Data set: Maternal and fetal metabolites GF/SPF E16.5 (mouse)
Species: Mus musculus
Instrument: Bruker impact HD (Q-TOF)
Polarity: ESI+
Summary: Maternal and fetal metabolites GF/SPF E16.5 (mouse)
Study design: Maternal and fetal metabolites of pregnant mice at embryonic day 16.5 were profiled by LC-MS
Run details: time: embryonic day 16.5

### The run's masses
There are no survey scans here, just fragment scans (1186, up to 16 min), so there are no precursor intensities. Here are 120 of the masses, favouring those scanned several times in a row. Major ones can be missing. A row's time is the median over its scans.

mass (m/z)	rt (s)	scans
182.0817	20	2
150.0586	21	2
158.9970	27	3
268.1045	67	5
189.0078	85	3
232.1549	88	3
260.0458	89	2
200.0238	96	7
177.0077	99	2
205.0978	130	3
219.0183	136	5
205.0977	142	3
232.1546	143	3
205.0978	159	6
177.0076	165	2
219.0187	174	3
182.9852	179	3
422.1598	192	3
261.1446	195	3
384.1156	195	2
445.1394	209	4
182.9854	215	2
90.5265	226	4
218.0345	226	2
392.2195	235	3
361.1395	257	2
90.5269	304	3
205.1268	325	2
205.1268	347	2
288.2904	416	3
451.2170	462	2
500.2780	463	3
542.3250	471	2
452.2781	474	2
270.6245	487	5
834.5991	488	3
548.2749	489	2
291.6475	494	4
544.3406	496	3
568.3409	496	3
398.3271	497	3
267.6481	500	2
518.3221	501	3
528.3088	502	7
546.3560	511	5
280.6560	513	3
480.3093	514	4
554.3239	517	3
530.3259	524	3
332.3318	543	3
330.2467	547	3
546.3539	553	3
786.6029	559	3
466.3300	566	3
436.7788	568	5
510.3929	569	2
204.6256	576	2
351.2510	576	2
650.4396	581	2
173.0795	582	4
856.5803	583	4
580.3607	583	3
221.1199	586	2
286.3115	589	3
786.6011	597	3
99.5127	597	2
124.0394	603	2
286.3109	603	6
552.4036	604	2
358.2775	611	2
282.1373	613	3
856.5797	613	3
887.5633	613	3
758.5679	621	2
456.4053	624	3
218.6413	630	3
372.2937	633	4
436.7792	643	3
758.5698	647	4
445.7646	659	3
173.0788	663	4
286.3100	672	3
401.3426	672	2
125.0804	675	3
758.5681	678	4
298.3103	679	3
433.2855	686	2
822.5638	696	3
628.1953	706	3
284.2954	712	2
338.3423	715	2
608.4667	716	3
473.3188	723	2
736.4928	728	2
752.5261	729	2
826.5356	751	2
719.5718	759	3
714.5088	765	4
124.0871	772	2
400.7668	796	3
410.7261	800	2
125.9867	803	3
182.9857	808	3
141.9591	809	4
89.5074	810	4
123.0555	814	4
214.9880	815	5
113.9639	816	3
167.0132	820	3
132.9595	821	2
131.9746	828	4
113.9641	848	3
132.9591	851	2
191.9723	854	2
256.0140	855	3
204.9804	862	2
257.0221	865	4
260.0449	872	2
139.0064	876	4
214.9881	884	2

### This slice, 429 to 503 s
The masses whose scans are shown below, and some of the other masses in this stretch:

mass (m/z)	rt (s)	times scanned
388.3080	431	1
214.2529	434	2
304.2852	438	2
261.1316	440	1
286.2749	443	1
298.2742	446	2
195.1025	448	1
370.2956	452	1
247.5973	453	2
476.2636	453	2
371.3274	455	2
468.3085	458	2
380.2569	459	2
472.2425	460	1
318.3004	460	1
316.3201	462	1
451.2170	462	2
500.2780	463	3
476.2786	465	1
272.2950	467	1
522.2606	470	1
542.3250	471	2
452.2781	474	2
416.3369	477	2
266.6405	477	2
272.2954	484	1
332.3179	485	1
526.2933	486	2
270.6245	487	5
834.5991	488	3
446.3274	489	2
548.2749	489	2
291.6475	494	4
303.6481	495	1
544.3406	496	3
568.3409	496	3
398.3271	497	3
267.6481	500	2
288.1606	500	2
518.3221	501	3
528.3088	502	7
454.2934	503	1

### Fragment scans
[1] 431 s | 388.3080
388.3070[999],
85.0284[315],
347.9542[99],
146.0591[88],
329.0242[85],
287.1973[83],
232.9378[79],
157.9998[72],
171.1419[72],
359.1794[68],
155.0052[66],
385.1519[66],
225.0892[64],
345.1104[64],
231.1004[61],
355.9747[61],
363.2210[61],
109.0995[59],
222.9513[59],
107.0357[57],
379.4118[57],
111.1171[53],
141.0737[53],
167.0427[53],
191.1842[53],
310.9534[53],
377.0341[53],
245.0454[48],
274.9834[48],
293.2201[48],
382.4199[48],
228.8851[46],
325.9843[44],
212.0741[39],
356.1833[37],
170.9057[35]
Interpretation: Unknown.

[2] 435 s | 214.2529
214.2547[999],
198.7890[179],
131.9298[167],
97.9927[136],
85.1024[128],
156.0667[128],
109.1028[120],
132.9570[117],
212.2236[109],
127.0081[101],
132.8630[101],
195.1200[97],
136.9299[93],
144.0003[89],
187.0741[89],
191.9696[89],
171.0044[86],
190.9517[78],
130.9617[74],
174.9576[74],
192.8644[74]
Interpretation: Ion formula probably C14H32N+.

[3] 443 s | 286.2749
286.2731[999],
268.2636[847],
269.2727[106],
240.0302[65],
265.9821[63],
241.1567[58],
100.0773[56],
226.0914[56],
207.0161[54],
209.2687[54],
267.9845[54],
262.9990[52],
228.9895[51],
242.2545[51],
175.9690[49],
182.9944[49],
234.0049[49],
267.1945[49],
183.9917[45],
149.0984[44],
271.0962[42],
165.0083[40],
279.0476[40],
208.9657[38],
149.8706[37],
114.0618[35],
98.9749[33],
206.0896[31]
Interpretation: Candidate ion formulas, none certain: C17H36NO2+ 0.47.

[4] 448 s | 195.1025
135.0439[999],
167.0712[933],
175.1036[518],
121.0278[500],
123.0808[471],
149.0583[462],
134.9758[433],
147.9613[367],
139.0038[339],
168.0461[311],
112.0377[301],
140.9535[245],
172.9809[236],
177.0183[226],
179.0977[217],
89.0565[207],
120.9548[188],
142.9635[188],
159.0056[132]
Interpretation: Precursor loses C2H4 to 167.0712.

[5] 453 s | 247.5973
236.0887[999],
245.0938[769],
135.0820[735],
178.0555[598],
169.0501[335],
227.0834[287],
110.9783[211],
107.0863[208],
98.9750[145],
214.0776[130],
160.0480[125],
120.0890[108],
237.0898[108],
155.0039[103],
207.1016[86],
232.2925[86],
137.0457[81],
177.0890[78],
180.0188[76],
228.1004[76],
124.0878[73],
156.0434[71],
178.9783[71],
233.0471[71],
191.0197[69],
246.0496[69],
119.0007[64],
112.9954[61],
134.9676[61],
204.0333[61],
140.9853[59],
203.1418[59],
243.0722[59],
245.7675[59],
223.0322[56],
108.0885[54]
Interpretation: No annotation.

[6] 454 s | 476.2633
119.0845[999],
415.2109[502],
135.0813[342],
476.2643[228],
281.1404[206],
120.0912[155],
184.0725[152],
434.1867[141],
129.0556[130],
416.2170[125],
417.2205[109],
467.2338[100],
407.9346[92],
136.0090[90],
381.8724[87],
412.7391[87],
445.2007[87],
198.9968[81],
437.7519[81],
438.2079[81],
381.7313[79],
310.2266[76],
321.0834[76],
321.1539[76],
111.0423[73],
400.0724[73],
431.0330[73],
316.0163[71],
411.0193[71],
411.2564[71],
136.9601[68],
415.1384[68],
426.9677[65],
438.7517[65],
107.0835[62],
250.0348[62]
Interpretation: No confident match or formula.

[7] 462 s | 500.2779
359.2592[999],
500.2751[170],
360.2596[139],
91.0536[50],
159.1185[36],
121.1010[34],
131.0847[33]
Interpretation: LPE 20:5, C25H42NO7P, [M+H]+; lysophosphatidylethanolamine by its class-specific fragments. The chain is known only by its carbons and double bonds.
Peaks: 500.2751: C25H43NO7P+ precursor; 359.2592: C23H35O3+ (loss of C2H8NO4P); 91.0536: C7H7+

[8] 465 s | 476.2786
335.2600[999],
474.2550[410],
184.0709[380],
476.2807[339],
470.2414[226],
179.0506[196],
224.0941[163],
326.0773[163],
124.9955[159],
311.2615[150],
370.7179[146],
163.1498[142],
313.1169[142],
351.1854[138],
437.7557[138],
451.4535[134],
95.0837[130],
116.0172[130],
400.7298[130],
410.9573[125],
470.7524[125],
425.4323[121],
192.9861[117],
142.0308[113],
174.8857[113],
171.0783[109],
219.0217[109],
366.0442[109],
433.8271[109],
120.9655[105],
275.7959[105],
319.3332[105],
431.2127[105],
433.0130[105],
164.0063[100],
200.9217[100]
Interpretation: Formula only (level 4): ion C23H43NO7P+; adduct uncertain.
Peaks: 476.2807: C23H43NO7P+ precursor; 335.2600: C21H35O3+ (loss of C2H8NO4P); 311.2615: C22H33N+•; 219.0217: C11H8O3P+; 179.0506: C13H7O+; 171.0783: C5H16O4P+

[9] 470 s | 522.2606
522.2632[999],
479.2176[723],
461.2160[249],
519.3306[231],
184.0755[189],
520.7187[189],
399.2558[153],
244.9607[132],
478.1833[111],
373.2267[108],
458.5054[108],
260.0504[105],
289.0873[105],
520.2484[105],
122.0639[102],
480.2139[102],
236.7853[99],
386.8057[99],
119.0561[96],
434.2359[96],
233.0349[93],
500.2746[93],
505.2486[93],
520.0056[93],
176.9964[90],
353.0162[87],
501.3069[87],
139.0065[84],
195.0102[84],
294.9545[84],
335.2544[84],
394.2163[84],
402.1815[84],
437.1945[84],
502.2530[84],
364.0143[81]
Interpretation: Ion formula probably C25H42NNaO7P+. This ion alone may not settle the call.

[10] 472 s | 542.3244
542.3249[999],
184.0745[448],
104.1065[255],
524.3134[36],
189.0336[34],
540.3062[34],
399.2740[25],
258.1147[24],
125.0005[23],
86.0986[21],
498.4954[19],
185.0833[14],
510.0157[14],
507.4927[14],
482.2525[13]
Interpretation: Fragments are those of a lysophosphatidylcholine. Mass fits LPC 20:5, C28H48NO7P, as [M+H]+.
Peaks: 542.3249: C28H49NO7P+ precursor; 524.3134: C28H47NO6P+ (loss of H2O); 184.0745: C5H15NO4P+; 125.0005: C2H6O4P+; 104.1065: C5H14NO+

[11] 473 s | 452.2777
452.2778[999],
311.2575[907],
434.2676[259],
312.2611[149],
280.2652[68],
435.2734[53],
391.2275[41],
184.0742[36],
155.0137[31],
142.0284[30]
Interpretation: Fragments are those of a lysophosphatidylethanolamine. Mass fits LPE 16:1, C21H42NO7P, as [M+H]+.
Peaks: 452.2778: C21H43NO7P+ precursor; 434.2676: C21H41NO6P+ (loss of H2O); 280.2652: C18H34NO+ (loss of C3H9O6P)

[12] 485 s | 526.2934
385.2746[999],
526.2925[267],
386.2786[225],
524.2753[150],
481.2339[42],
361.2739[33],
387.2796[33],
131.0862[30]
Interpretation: Fragments are those of a lysophosphatidylethanolamine. Mass fits LPE 22:6, C27H44NO7P, as [M+H]+.
Peaks: 526.2925: C27H45NO7P+ precursor; 385.2746: C25H37O3+ (loss of C2H8NO4P)

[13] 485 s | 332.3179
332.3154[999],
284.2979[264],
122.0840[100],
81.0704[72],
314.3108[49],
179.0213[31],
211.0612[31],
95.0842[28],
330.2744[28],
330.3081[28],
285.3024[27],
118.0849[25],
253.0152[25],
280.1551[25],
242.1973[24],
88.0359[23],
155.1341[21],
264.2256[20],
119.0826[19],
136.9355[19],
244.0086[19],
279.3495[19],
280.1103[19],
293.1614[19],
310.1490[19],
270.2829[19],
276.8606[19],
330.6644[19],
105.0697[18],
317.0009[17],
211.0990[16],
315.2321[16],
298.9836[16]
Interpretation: Not annotated.

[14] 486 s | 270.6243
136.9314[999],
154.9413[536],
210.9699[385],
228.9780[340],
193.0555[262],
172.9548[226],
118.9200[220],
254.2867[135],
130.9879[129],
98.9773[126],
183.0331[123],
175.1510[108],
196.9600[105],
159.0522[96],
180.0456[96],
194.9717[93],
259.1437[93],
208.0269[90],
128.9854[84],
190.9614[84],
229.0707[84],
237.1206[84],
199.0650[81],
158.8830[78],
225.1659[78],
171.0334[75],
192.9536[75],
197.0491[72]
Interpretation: Likely inorganic or metal-containing ion. This scan alone may not settle the call. (p = 0.78)

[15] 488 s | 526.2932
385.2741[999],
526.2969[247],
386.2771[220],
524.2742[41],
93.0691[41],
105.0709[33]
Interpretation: Level 3: LPE 22:6 | C27H44NO7P | [M+H]+.
Peaks: 526.2969: C27H45NO7P+ precursor; 385.2741: C25H37O3+ (loss of C2H8NO4P)

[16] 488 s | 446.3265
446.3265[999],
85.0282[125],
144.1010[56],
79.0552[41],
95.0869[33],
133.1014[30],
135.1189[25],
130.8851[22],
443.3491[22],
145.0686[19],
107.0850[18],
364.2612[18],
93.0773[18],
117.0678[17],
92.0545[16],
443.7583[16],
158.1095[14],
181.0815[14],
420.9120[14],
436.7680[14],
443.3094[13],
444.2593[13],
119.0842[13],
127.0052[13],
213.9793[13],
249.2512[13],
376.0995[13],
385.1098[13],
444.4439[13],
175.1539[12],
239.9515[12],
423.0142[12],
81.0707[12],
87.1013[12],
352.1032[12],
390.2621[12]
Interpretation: The ion is C27H44NO4+.

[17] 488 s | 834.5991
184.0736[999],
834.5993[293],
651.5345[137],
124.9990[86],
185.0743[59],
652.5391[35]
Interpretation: PC 40:6, C48H84NO8P, [M+H]+; phosphatidylcholine by its class-specific fragments.
Peaks: 834.5993: C48H85NO8P+ precursor; 184.0736: C5H15NO4P+

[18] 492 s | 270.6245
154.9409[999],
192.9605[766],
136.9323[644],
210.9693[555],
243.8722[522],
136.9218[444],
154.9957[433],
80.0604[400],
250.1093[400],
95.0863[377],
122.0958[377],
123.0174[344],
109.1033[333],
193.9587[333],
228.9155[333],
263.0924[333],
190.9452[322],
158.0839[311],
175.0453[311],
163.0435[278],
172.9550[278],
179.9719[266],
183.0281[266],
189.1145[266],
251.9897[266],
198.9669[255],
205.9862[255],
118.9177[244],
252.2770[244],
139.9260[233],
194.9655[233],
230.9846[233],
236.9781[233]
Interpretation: Likely inorganic or metal-containing ion. This scan alone may not settle the call. (p = 0.78)

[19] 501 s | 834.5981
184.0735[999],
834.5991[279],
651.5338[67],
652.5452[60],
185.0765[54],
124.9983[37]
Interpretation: phosphatidylcholine; PC 40:6; C48H84NO8P; [M+H]+.
Peaks: 834.5991: C48H85NO8P+ precursor; 651.5338: C36H76O7P+ (loss of C12H9NO); 184.0735: C5H15NO4P+

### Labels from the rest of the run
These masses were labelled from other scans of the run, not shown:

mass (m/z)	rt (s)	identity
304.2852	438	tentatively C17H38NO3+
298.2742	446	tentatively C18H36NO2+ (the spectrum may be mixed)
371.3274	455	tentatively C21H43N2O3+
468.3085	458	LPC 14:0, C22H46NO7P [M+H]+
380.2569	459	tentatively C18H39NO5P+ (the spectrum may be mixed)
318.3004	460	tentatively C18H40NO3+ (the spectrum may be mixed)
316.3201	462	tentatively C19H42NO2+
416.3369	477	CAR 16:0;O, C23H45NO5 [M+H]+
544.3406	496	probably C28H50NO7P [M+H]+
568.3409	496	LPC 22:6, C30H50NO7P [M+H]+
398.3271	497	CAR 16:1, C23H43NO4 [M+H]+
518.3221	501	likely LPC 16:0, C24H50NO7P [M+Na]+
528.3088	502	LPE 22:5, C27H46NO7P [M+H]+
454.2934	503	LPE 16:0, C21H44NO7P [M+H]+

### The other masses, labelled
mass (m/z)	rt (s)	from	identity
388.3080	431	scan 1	not assigned
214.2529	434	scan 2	tentatively C14H32N+
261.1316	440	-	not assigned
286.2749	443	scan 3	not assigned
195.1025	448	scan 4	not assigned
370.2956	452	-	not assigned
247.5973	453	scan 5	not assigned
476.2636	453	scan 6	not assigned
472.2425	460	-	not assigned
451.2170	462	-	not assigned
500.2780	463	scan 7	LPE 20:5, C25H42NO7P [M+H]+
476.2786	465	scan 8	C23H43NO7P+
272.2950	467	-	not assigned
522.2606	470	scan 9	tentatively C25H42NNaO7P+
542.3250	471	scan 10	LPC 20:5, C28H48NO7P [M+H]+
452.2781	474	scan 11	LPE 16:1, C21H42NO7P [M+H]+
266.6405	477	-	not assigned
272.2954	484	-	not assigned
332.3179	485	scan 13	not assigned
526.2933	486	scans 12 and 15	LPE 22:6, C27H44NO7P [M+H]+
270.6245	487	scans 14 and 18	probably an inorganic or metal-containing ion
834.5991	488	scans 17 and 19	PC 40:6, C48H84NO8P [M+H]+
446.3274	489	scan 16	probably C27H44NO4+
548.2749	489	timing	probably [M+Na]+ of the molecule that gives 526.2933 (LPE 22:6)
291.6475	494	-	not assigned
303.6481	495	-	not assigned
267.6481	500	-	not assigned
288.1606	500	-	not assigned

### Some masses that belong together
- At 486 s, 2 masses probably come from one molecule, LPE 22:6 (C27H44NO7P): 526.2933 [M+H]+ and 548.2749 [M+Na]+.